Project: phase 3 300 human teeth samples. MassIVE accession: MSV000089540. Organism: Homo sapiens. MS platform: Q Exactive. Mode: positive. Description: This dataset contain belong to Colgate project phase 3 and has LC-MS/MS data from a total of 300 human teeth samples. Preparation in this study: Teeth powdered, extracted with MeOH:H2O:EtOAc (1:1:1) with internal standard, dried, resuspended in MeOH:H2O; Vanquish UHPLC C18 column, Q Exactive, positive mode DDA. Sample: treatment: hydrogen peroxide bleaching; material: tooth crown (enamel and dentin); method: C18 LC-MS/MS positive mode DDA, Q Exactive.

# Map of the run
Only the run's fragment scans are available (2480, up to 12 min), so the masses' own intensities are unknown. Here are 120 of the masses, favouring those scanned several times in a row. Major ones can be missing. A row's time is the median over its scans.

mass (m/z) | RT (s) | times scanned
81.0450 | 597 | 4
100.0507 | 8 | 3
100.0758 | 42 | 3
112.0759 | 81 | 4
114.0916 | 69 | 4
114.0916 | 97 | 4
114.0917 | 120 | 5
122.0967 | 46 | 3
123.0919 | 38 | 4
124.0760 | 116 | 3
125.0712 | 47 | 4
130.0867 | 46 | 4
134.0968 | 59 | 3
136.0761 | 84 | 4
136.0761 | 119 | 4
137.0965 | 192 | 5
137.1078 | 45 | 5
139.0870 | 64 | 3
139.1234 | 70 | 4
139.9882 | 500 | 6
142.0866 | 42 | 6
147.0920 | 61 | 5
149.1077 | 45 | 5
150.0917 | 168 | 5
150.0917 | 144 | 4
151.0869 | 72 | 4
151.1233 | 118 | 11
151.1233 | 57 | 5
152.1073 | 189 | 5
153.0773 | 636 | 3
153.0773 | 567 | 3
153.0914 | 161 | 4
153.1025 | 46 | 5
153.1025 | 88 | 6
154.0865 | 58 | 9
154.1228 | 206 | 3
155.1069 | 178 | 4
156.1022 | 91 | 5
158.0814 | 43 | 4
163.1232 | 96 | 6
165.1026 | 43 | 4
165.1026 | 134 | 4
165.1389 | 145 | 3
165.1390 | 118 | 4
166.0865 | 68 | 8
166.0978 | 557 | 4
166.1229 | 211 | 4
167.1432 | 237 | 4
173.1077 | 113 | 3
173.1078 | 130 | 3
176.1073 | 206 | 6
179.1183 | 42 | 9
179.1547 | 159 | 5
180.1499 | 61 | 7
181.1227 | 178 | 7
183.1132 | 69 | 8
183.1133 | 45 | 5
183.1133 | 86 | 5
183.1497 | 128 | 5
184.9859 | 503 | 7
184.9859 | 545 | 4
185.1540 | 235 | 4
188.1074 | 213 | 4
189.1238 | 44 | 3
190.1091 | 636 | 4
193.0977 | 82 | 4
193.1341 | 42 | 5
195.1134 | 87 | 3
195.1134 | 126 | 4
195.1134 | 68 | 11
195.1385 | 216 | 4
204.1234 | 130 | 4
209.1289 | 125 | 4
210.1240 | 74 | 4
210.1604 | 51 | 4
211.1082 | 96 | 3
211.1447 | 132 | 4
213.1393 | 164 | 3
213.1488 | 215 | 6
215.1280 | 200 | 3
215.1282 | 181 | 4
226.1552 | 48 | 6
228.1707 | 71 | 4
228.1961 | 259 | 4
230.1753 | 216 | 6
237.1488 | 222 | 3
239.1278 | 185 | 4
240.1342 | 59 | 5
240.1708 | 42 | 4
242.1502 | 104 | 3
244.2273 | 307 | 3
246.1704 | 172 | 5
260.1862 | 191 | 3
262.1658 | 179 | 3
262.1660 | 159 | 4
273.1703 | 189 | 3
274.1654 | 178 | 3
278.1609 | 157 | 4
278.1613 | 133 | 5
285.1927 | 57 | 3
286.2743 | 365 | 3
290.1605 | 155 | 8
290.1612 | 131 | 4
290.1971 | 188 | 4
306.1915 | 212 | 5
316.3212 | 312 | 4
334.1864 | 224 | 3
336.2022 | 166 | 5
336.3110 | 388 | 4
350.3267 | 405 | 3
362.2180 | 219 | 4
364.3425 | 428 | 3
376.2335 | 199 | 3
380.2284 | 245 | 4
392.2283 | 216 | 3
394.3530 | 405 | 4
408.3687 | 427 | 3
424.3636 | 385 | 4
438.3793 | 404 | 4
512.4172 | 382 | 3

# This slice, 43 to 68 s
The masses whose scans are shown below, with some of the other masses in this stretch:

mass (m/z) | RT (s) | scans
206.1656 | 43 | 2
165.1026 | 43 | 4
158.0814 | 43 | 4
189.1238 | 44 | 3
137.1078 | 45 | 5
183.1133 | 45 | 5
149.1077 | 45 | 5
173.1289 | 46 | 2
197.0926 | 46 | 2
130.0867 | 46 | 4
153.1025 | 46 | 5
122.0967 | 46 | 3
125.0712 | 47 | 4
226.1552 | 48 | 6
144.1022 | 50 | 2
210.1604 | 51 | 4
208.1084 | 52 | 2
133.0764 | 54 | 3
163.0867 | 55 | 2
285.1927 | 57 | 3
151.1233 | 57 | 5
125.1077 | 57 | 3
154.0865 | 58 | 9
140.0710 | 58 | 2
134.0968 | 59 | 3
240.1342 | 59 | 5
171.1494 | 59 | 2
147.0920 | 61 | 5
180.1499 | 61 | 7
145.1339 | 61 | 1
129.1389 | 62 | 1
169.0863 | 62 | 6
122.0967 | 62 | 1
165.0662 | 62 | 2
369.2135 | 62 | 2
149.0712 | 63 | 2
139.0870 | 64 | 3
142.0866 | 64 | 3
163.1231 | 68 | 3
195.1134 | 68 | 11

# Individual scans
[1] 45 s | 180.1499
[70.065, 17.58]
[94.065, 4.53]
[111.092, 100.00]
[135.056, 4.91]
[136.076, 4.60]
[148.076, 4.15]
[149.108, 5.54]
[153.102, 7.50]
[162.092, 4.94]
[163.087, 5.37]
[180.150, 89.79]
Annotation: The ion is C10H18N3+. Confidence 0.99.
Fragment ions: 70.065: C4H8N+ | 94.065: C6H8N+ (C4H10N2 lost) | 111.092: C6H11N2+ (C4H7N lost) | 149.108: C9H13N2+ (CH5N lost) | 180.150: precursor

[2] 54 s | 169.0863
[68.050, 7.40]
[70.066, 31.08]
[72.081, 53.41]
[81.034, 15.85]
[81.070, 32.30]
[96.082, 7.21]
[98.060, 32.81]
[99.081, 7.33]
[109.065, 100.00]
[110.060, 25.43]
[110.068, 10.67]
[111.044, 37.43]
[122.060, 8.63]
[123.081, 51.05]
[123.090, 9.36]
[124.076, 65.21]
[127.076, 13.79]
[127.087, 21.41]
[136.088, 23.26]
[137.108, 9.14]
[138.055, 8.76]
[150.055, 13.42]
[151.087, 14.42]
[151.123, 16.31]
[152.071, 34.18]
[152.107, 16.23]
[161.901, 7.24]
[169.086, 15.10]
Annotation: Precursor loses C2H2O to 127.076, C2H4O2 to 109.065. By mass alone: 138.055 C7H8NO2+, 127.087 C6H11N2O+, 124.076 C7H10NO+, 122.060 C7H8NO+, 111.044 C6H7O2+, 110.060 C6H8NO+, 109.065 C7H9O+, 99.081 C6H11O+, 98.060 C5H8NO+, 96.082 C6H10N+, 81.070 C6H9+, 81.034 C5H5O+.

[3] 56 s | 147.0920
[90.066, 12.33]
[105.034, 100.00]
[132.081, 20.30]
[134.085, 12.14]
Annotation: Ion formula probably C9H11N2+. A better scan would help confirm this. Much of the strong signal is not assigned to this ion.

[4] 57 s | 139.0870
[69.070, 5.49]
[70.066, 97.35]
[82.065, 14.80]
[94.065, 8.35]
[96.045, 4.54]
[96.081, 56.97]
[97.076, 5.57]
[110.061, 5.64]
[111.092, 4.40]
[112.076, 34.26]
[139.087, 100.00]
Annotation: The ion is C7H11N2O+. Confidence 0.98.
Fragment ions: 69.070: C5H9+ (C2H2N2O lost) | 70.066: C4H8N+ (C3H3NO lost) | 82.065: C5H8N+ (C2H3NO lost) | 94.065: C6H8N+ (CH3NO lost) | 96.045: C5H6NO+ (C2H5N lost) | 96.081: C6H10N+ (HNCO lost) | 97.076: C5H9N2+ (C2H2O lost) | 110.061: C6H8NO+ (CH3N lost) | 111.092: C6H11N2+ (CO lost) | 112.076: C6H10NO+ (HCN lost) | 139.087: precursor

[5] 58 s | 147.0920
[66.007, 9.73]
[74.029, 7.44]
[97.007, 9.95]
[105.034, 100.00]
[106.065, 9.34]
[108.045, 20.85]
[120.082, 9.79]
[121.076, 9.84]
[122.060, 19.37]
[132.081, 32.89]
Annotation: Ion formula probably C9H11N2+. Much of the strong signal is not assigned to this ion.

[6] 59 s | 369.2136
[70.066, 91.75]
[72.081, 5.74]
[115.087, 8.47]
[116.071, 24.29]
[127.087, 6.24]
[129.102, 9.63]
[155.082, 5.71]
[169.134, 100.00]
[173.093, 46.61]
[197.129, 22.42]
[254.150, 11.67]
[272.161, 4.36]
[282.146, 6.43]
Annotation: [M+H]+ of C17H28N4O5; probably Pro-Val-Gly-Pro, CC(C)C(NC(=O)C1CCCN1)C(=O)NCC(=O)N1CCCC1C(=O)O or a near isomer. Confidence 0.73.
Fragment ions: 70.066: C4H8N+ | 72.081: C4H10N+ | 115.087: C5H11N2O+ | 116.071: C5H10NO2+ | 127.087: C6H11N2O+ | 129.102: C6H13N2O+ | 155.082: C7H11N2O2+ | 169.134: C9H17N2O+ | 173.093: C7H13N2O3+ | 197.129: C10H17N2O2+ | 254.150: C12H20N3O3+ | 272.161: C12H22N3O4+ (C5H7NO lost) | 282.146: C13H20N3O4+ (C4H9NO lost)

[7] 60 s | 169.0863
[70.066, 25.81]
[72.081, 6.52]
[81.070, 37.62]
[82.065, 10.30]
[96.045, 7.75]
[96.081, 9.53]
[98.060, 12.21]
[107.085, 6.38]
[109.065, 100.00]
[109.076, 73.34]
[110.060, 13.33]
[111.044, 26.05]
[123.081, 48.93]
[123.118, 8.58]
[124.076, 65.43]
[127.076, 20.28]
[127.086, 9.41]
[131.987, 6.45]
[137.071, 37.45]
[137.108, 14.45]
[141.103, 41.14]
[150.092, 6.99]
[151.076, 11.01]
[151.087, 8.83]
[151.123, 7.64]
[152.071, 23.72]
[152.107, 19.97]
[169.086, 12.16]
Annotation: Precursor loses H2O to 151.076, C2H2O to 127.076, C2H4O2 to 109.065. By mass alone: 137.071 C7H9N2O+, 127.076 C7H11O2+, 124.076 C7H10NO+, 111.044 C6H7O2+, 110.060 C6H8NO+, 109.076 C6H9N2+, 109.065 C7H9O+, 107.085 C8H11+, 98.060 C5H8NO+, 96.081 C6H10N+, 96.045 C5H6NO+, 81.070 C6H9+.

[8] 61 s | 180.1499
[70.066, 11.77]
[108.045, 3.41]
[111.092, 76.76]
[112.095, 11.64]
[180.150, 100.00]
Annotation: The ion is C10H18N3+. Confidence 0.99.
Fragment ions: 70.066: C4H8N+ | 111.092: C6H11N2+ (C4H7N lost) | 180.150: precursor

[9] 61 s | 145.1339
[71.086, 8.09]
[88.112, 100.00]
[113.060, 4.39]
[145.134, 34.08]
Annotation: Likely formula C7H16N2O ([M+H]+, ion C7H17N2O+). Confidence 0.97.
Fragment ions: 71.086: C5H11+ (C2H6N2O lost) | 88.112: C5H14N+ (C2H3NO lost) | 145.134: precursor

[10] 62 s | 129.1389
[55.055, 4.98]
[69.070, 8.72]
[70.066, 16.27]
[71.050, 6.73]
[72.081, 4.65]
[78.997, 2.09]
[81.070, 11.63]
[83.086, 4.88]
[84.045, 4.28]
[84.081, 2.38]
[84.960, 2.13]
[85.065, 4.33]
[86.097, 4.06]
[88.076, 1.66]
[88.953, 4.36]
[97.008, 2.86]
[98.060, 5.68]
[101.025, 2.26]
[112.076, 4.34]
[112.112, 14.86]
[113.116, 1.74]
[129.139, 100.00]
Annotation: Likely formula C7H16N2 ([M+H]+, ion C7H17N2+). Confidence 0.87.
Fragment ions: 55.055: C4H7+ (C3H10N2 lost) | 69.070: C5H9+ (C2H8N2 lost) | 70.066: C4H8N+ (C3H9N lost) | 72.081: C4H10N+ (C3H7N lost) | 83.086: C6H11+ (CH6N2 lost) | 84.081: C5H10N+ (C2H7N lost) | 86.097: C5H12N+ (C2H5N lost) | 112.112: C7H14N+ (NH3 lost) | 129.139: precursor

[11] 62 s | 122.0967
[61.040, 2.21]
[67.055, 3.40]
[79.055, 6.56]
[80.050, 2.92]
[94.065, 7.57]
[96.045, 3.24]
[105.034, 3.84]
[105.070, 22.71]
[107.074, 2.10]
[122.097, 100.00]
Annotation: The ion is C8H12N+. Confidence 1.00.
Fragment ions: 67.055: C5H7+ (C3H5N lost) | 79.055: C6H7+ (C2H5N lost) | 80.050: C5H6N+ (C3H6 lost) | 94.065: C6H8N+ (C2H4 lost) | 105.070: C8H9+ (NH3 lost) | 122.097: precursor

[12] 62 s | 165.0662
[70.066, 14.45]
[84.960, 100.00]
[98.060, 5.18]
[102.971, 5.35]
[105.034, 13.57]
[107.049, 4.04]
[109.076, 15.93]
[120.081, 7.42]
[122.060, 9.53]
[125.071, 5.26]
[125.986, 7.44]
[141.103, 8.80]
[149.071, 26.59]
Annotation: The ion is C8H9N2O2+. A better scan would help confirm this. Much of the strong signal is not assigned to this ion.

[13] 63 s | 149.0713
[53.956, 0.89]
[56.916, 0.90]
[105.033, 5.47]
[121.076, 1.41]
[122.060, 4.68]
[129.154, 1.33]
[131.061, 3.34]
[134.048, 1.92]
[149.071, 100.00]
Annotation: The ion is C8H9N2O+. Confidence 1.00.
Fragment ions: 105.033: C7H5O+ (CH4N2 lost) | 121.076: C7H9N2+ (CO lost) | 122.060: C7H8NO+ (HCN lost) | 131.061: C8H7N2+ (H2O lost) | 134.048: C7H6N2O+• | 149.071: precursor

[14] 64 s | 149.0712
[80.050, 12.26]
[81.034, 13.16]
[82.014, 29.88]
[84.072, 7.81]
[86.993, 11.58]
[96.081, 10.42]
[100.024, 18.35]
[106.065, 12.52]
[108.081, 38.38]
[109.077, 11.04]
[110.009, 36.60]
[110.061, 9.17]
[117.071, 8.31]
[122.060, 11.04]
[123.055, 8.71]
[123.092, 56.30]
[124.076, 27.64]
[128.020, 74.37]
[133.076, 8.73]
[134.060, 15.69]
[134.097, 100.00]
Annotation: Ion formula probably C8H9N2O+. A better scan would help confirm this. Much of the strong signal is not assigned to this ion.

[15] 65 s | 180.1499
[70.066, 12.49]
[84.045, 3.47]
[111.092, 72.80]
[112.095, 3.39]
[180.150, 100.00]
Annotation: The ion is C10H18N3+. Confidence 0.99.
Fragment ions: 70.066: C4H8N+ | 111.092: C6H11N2+ (C4H7N lost) | 180.150: precursor

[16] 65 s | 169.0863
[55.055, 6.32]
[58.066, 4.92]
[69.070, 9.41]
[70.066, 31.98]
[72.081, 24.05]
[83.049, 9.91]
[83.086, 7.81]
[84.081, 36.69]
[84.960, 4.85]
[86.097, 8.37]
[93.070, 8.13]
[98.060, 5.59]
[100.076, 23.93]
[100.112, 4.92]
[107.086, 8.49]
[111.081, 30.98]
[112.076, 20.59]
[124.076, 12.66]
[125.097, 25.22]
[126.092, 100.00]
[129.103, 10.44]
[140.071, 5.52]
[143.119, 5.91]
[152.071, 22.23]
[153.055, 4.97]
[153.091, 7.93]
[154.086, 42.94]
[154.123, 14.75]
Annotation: Precursor loses CO2 to 125.097. By mass alone: 140.071 C7H10NO2+, 125.097 C8H13O+, 124.076 C7H10NO+, 112.076 C6H10NO+, 111.081 C7H11O+, 107.086 C8H11+, 100.076 C5H10NO+, 98.060 C5H8NO+, 93.070 C7H9+, 83.086 C6H11+, 83.049 C5H7O+, 69.070 C5H9+, 55.055 C4H7+.

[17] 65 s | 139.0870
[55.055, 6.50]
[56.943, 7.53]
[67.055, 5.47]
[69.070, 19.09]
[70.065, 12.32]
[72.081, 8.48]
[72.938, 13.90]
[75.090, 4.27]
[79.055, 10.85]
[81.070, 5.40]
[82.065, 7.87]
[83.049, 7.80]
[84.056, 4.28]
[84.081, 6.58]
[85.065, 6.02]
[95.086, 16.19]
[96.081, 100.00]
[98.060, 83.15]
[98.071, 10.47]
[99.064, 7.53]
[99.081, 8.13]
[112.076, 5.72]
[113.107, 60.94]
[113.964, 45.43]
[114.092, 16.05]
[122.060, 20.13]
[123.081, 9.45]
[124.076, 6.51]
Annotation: Ion formula probably C7H11N2O+. Confidence 0.54.
Fragment ions: 55.055: C4H7+ (C3H4N2O lost) | 67.055: C5H7+ (C2H4N2O lost) | 69.070: C5H9+ (C2H2N2O lost) | 70.065: C4H8N+ (C3H3NO lost) | 72.081: C4H10N+ (C3HNO lost) | 79.055: C6H7+ (CH4N2O lost) | 81.070: C6H9+ (CH2N2O lost) | 82.065: C5H8N+ (C2H3NO lost) | 83.049: C5H7O+ (C2H4N2 lost) | 84.081: C5H10N+ (C2HNO lost) | 85.065: C5H9O+ (C2H2N2 lost) | 96.081: C6H10N+ (HNCO lost) | 98.060: C5H8NO+ (C2H3N lost) | 99.081: C6H11O+ (CN2 lost) | 112.076: C6H10NO+ (HCN lost) | 122.060: C7H8NO+ (NH3 lost)

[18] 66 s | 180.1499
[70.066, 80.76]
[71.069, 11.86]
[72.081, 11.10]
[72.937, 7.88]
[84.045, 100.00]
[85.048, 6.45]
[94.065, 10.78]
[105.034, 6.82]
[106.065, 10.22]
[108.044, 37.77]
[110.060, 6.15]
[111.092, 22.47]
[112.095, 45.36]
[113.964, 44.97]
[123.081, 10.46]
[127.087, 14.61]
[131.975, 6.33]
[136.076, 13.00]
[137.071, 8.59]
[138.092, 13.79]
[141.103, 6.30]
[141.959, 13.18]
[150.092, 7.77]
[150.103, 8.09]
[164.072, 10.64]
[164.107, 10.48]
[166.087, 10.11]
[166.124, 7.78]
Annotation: The ion is C10H18N3+. A better scan would help confirm this. Much of the strong signal is not assigned to this ion.

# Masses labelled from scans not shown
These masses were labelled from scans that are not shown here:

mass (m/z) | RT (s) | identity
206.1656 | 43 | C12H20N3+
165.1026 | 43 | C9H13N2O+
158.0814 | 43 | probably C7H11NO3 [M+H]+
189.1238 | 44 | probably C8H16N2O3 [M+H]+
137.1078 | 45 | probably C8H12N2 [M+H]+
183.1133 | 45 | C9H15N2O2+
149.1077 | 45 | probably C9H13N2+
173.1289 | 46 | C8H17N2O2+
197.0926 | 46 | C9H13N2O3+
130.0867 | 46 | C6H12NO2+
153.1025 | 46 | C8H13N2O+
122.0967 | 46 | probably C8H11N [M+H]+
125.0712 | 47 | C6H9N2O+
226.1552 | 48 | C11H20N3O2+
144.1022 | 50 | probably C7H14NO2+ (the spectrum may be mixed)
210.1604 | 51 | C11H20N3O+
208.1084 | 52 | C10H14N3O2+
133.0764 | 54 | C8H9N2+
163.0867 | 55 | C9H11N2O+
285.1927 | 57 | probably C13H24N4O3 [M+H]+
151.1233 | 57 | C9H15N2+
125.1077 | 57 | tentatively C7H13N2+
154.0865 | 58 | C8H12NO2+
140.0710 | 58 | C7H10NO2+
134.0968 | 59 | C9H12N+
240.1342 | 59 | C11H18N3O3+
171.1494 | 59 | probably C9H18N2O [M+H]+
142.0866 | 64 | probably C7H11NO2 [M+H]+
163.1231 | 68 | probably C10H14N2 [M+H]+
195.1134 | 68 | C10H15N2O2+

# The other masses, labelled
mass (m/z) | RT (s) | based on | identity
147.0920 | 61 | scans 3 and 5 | tentatively C9H11N2+ (the spectrum may be mixed)
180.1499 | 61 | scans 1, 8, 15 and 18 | C10H18N3+
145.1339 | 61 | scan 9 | probably C7H16N2O [M+H]+
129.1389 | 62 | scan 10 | probably C7H16N2 [M+H]+
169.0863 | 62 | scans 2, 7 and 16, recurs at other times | no label (perhaps background, or a peak's tail)
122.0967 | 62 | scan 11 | C8H12N+
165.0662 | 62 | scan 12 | probably C8H9N2O2+ (the spectrum may be mixed)
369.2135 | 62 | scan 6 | likely Pro-Val-Gly-Pro or an isomer, C17H28N4O5 [M+H]+
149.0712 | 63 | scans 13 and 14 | C8H9N2O+
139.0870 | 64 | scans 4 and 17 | C7H11N2O+